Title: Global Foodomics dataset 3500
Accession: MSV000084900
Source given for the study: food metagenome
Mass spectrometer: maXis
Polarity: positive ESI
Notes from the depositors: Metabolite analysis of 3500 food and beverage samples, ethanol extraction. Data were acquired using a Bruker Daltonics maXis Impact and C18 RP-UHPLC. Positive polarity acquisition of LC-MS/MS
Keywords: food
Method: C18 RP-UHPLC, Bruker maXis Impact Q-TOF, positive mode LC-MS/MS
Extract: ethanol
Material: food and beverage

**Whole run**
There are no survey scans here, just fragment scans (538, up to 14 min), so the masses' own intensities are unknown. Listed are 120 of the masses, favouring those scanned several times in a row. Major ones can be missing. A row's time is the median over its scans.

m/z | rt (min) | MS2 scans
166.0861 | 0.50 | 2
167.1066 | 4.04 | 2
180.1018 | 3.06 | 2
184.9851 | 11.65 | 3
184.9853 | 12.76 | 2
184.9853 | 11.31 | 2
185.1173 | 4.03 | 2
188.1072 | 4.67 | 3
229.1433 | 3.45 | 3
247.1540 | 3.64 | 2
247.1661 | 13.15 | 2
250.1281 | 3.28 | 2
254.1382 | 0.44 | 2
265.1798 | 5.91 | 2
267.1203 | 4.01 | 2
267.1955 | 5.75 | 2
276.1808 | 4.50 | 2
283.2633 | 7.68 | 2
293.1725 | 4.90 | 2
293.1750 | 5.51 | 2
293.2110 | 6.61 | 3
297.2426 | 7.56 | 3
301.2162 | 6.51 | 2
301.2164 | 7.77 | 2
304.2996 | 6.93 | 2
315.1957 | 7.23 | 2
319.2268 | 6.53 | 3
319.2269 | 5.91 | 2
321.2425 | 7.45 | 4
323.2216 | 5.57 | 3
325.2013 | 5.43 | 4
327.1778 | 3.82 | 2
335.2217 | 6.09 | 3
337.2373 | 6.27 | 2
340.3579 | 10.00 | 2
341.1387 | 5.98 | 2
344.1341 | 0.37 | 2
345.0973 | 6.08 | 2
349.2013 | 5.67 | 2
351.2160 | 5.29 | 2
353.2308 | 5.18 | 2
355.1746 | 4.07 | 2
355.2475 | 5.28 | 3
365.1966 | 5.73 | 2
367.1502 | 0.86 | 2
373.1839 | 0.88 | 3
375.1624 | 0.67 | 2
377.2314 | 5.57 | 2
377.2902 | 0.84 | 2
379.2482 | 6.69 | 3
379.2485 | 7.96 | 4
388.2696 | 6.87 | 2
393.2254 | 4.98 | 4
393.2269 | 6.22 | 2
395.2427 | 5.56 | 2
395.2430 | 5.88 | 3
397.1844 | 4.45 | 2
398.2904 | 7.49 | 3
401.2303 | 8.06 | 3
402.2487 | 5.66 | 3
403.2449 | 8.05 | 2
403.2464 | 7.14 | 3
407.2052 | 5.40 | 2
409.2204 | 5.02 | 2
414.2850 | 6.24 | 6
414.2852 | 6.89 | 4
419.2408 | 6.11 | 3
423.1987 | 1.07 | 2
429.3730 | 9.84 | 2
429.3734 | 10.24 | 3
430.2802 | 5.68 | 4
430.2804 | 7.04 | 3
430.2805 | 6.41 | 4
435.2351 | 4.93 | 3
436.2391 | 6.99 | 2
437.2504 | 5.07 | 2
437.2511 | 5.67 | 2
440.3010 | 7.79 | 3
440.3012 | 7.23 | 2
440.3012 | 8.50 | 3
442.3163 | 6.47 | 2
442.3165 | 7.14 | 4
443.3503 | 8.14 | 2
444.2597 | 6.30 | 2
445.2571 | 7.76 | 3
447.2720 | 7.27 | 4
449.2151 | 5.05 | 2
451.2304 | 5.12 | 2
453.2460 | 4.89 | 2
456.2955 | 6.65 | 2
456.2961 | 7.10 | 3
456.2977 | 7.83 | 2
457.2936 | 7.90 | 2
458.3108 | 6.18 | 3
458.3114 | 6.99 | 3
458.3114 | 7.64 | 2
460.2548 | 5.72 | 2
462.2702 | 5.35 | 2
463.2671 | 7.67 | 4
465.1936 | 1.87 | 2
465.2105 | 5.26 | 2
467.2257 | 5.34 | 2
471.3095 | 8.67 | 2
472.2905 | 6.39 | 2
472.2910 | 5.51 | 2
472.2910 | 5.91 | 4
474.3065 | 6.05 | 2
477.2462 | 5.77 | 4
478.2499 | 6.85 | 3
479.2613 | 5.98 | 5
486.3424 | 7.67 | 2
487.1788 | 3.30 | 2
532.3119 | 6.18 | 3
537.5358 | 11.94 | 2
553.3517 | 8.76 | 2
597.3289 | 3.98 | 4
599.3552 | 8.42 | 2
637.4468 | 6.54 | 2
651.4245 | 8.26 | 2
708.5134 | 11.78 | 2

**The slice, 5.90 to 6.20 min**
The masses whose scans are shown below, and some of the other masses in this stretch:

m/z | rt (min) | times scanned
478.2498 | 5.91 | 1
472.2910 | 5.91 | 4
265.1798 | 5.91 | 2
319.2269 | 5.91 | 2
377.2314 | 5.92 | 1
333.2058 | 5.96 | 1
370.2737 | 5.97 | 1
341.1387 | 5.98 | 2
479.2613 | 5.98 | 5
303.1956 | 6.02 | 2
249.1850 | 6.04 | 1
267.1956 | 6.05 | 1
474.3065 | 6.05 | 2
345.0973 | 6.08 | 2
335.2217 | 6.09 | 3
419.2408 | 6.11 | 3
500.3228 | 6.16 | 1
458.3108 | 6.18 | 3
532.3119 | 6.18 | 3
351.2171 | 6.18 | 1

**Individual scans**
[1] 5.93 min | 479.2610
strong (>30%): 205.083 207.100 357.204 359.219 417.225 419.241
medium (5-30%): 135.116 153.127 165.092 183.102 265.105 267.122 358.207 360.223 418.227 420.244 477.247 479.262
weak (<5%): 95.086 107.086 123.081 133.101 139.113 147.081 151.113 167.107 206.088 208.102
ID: Assigned ions: 207.100 C10H16NaO3+, 205.083 C10H14NaO3+. C24H40NaO8+; most likely C24H40O8 as [M+Na]+. No structure assigned. (p = 0.97)

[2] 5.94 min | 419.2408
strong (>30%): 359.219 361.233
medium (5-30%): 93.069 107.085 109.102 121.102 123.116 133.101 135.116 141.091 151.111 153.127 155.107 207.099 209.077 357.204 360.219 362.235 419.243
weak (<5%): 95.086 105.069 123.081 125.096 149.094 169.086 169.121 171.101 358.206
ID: C22H36NaO6+; most likely C22H36O6 as [M+Na]+. No structure assigned. (p = 0.95)

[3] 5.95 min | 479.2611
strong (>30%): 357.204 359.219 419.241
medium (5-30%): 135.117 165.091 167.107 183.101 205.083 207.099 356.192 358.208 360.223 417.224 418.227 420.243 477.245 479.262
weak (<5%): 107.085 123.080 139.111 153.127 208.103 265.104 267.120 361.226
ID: C24H40NaO8+; most likely C24H40O8 as [M+Na]+. No structure assigned. (p = 0.97)

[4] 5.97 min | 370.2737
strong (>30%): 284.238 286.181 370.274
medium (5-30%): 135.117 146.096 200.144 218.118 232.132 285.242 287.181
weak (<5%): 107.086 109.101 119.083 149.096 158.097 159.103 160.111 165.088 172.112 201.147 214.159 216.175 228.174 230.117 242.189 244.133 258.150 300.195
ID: Ion formula C24H36NO2+; adduct and structure open. (p = 0.99)

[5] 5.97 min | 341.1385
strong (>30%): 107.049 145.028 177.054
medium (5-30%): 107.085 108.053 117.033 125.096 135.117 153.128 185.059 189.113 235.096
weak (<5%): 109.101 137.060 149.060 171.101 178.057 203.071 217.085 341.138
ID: Peaks explained: 177.054 C10H9O3+, 145.028 C9H5O2+, 107.049 C7H7O+. C20H21O5+; most likely C20H20O5 as [M+H]+. No structure assigned. (p = 0.99).
Candidates for C20H20O5 [M+H]+, with the chance of each: COc1cc(C=CC(O)=CC(=O)CCc2ccc(O)cc2)ccc1O 0.26 | none of these 0.74

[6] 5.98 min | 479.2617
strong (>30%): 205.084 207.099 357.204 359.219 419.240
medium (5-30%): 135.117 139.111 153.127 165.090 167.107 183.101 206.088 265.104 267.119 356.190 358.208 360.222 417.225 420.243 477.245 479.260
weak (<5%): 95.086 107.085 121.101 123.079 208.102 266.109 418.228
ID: C24H40NaO8+; most likely C24H40O8 as [M+Na]+. No structure assigned. (p = 0.97)

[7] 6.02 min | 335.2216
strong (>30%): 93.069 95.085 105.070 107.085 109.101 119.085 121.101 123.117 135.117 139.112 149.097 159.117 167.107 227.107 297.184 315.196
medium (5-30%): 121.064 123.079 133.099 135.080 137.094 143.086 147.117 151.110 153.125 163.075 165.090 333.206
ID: Assigned ions: 167.107 C10H15O2+, 159.117 C12H15+, 139.112 C9H15O+, 109.101 C8H13+, 107.085 C8H11+, 93.069 C7H9+. Ion formula C20H31O4+; adduct and structure open. (p = 1.00)

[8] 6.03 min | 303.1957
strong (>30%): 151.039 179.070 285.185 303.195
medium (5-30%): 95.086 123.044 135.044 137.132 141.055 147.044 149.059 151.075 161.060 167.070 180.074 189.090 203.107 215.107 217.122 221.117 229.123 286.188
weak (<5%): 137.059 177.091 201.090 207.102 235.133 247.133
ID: Ion formula C19H27O3+; adduct and structure open. (p = 1.00)

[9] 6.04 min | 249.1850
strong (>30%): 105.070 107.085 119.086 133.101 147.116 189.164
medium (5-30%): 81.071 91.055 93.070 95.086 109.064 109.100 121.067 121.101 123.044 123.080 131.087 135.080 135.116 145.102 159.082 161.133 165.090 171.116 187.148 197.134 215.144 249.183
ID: Assigned product ions: 189.164 C14H21+, 119.086 C9H11+, 105.070 C8H9+. Ion formula C16H25O2+; adduct and structure open. (p = 1.00)

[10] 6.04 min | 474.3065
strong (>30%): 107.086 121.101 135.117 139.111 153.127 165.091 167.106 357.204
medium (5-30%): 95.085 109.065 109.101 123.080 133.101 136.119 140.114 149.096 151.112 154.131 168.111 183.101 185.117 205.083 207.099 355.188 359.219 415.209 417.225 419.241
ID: Elutes with scan 1, and the two masses fit one molecule, C24H40O8, as [M+Na]+ there and [M+NH4]+ here. The ion is then C24H44NO8+.

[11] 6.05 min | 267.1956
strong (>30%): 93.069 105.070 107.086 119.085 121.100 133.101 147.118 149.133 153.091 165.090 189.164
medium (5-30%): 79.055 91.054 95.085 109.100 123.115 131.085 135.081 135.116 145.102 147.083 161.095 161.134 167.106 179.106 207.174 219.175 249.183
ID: C16H27O3+; most likely C16H26O3 as [M+H]+. No structure assigned. (p = 0.94)

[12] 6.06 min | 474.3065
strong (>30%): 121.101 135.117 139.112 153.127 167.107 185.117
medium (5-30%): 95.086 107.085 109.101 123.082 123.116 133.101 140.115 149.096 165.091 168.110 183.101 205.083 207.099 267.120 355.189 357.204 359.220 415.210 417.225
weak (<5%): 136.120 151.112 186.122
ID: Comes out with scan 1, and together they fit one molecule, C24H40O8, as [M+Na]+ there and [M+NH4]+ here. The ion is then C24H44NO8+.

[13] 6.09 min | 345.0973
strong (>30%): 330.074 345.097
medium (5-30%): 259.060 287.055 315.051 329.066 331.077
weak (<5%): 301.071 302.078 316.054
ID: Likely Pachypodol, COc1cc(O)c2c(=O)c(OC)c(-c3ccc(O)c(OC)c3)oc2c1 or a close isomer (C18H16O7, [M+H]+). (p = 0.86). Class: Flavonoids.
Candidates for C18H16O7 [M+H]+, with the chance of each: Pachypodol, COc1cc(O)c2c(=O)c(OC)c(-c3ccc(O)c(OC)c3)oc2c1 0.50 | Ayanin, COc1cc(O)c2c(=O)c(OC)c(-c3ccc(OC)c(O)c3)oc2c1 0.11 | none of these 0.39

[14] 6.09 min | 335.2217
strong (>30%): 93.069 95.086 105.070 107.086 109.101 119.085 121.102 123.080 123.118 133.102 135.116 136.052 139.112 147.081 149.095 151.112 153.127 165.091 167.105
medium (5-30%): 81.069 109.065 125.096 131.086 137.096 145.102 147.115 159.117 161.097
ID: Assigned ions: 165.091 C10H13O2+, 147.081 C10H11O+, 139.112 C9H15O+, 109.101 C8H13+, 107.086 C8H11+, 93.069 C7H9+. Ion formula C20H31O4+; adduct and structure open. (p = 1.00)

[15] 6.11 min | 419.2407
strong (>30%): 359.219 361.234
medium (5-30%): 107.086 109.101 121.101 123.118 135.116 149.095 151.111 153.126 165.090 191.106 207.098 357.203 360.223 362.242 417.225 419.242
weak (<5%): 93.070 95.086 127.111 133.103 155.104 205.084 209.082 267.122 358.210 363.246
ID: Fragments: 361.234 C20H34NaO4+, 207.098 C10H16NaO3+, 107.086 C8H11+. C22H36NaO6+; most likely C22H36O6 as [M+Na]+. No structure assigned. (p = 0.96) Class: Prenol lipids.

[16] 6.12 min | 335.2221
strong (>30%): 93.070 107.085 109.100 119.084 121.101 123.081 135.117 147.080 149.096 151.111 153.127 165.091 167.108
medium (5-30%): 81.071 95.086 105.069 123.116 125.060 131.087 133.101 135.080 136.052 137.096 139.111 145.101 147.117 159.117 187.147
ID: Ion formula C20H31O4+; adduct and structure open. (p = 1.00)

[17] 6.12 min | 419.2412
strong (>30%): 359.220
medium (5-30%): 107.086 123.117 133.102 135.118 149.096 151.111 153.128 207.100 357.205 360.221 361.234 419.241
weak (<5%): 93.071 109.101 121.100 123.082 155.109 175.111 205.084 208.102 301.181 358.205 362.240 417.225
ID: Assigned ions: 361.234 C20H34NaO4+, 207.100 C10H16NaO3+. C22H36NaO6+; most likely C22H36O6 as [M+Na]+. No structure assigned. (p = 0.97) Class: Prenol lipids.

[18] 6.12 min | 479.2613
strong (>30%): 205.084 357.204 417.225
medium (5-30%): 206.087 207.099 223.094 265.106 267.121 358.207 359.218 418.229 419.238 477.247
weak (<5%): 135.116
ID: Assigned product ions: 207.099 C10H16NaO3+, 205.084 C10H14NaO3+. C24H40NaO8+; most likely C24H40O8 as [M+Na]+. No structure assigned. (p = 0.95)

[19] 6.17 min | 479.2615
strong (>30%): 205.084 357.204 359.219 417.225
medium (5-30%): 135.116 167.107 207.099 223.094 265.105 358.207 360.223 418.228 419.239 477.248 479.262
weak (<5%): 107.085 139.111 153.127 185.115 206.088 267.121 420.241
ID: Peaks explained: 419.239 C22H36NaO6+, 359.219 C20H32NaO4+, 207.099 C10H16NaO3+, 205.084 C10H14NaO3+. C24H40NaO8+; most likely C24H40O8 as [M+Na]+. No structure assigned. (p = 0.97)

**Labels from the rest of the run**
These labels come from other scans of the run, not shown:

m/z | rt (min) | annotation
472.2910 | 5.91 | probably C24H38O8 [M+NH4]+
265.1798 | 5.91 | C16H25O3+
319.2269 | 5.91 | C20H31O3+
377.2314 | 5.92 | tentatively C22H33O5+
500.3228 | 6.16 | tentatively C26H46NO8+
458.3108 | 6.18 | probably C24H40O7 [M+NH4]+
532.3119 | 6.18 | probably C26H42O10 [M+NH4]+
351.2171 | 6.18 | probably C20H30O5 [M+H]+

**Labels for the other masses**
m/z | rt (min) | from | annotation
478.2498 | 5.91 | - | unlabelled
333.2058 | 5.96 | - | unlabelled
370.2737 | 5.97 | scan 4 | C24H36NO2+
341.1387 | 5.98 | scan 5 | probably C20H20O5 [M+H]+
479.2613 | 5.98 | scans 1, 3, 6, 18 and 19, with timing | probably [M+Na]+ of the molecule that gives 474.3065 (C24H40O8)
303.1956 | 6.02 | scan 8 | C19H27O3+
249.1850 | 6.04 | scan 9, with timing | probably [M+H-H2O]+ of the molecule that gives 267.1956 (C16H26O3)
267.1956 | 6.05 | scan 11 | probably C16H26O3 [M+H]+
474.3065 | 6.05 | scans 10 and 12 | probably C24H40O8 [M+NH4]+
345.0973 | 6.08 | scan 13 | likely Pachypodol or an isomer, C18H16O7 [M+H]+
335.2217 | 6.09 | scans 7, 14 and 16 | C20H31O4+
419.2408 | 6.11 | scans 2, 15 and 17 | probably C22H36O6 [M+Na]+

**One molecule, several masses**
- At 6.05 min, 2 masses probably come from one molecule, C16H26O3: 267.1956 [M+H]+ and 249.1850 [M+H-H2O]+.
- At 6.05 min, 2 masses probably come from one molecule, C24H40O8: 474.3065 [M+NH4]+ and 479.2613 [M+Na]+.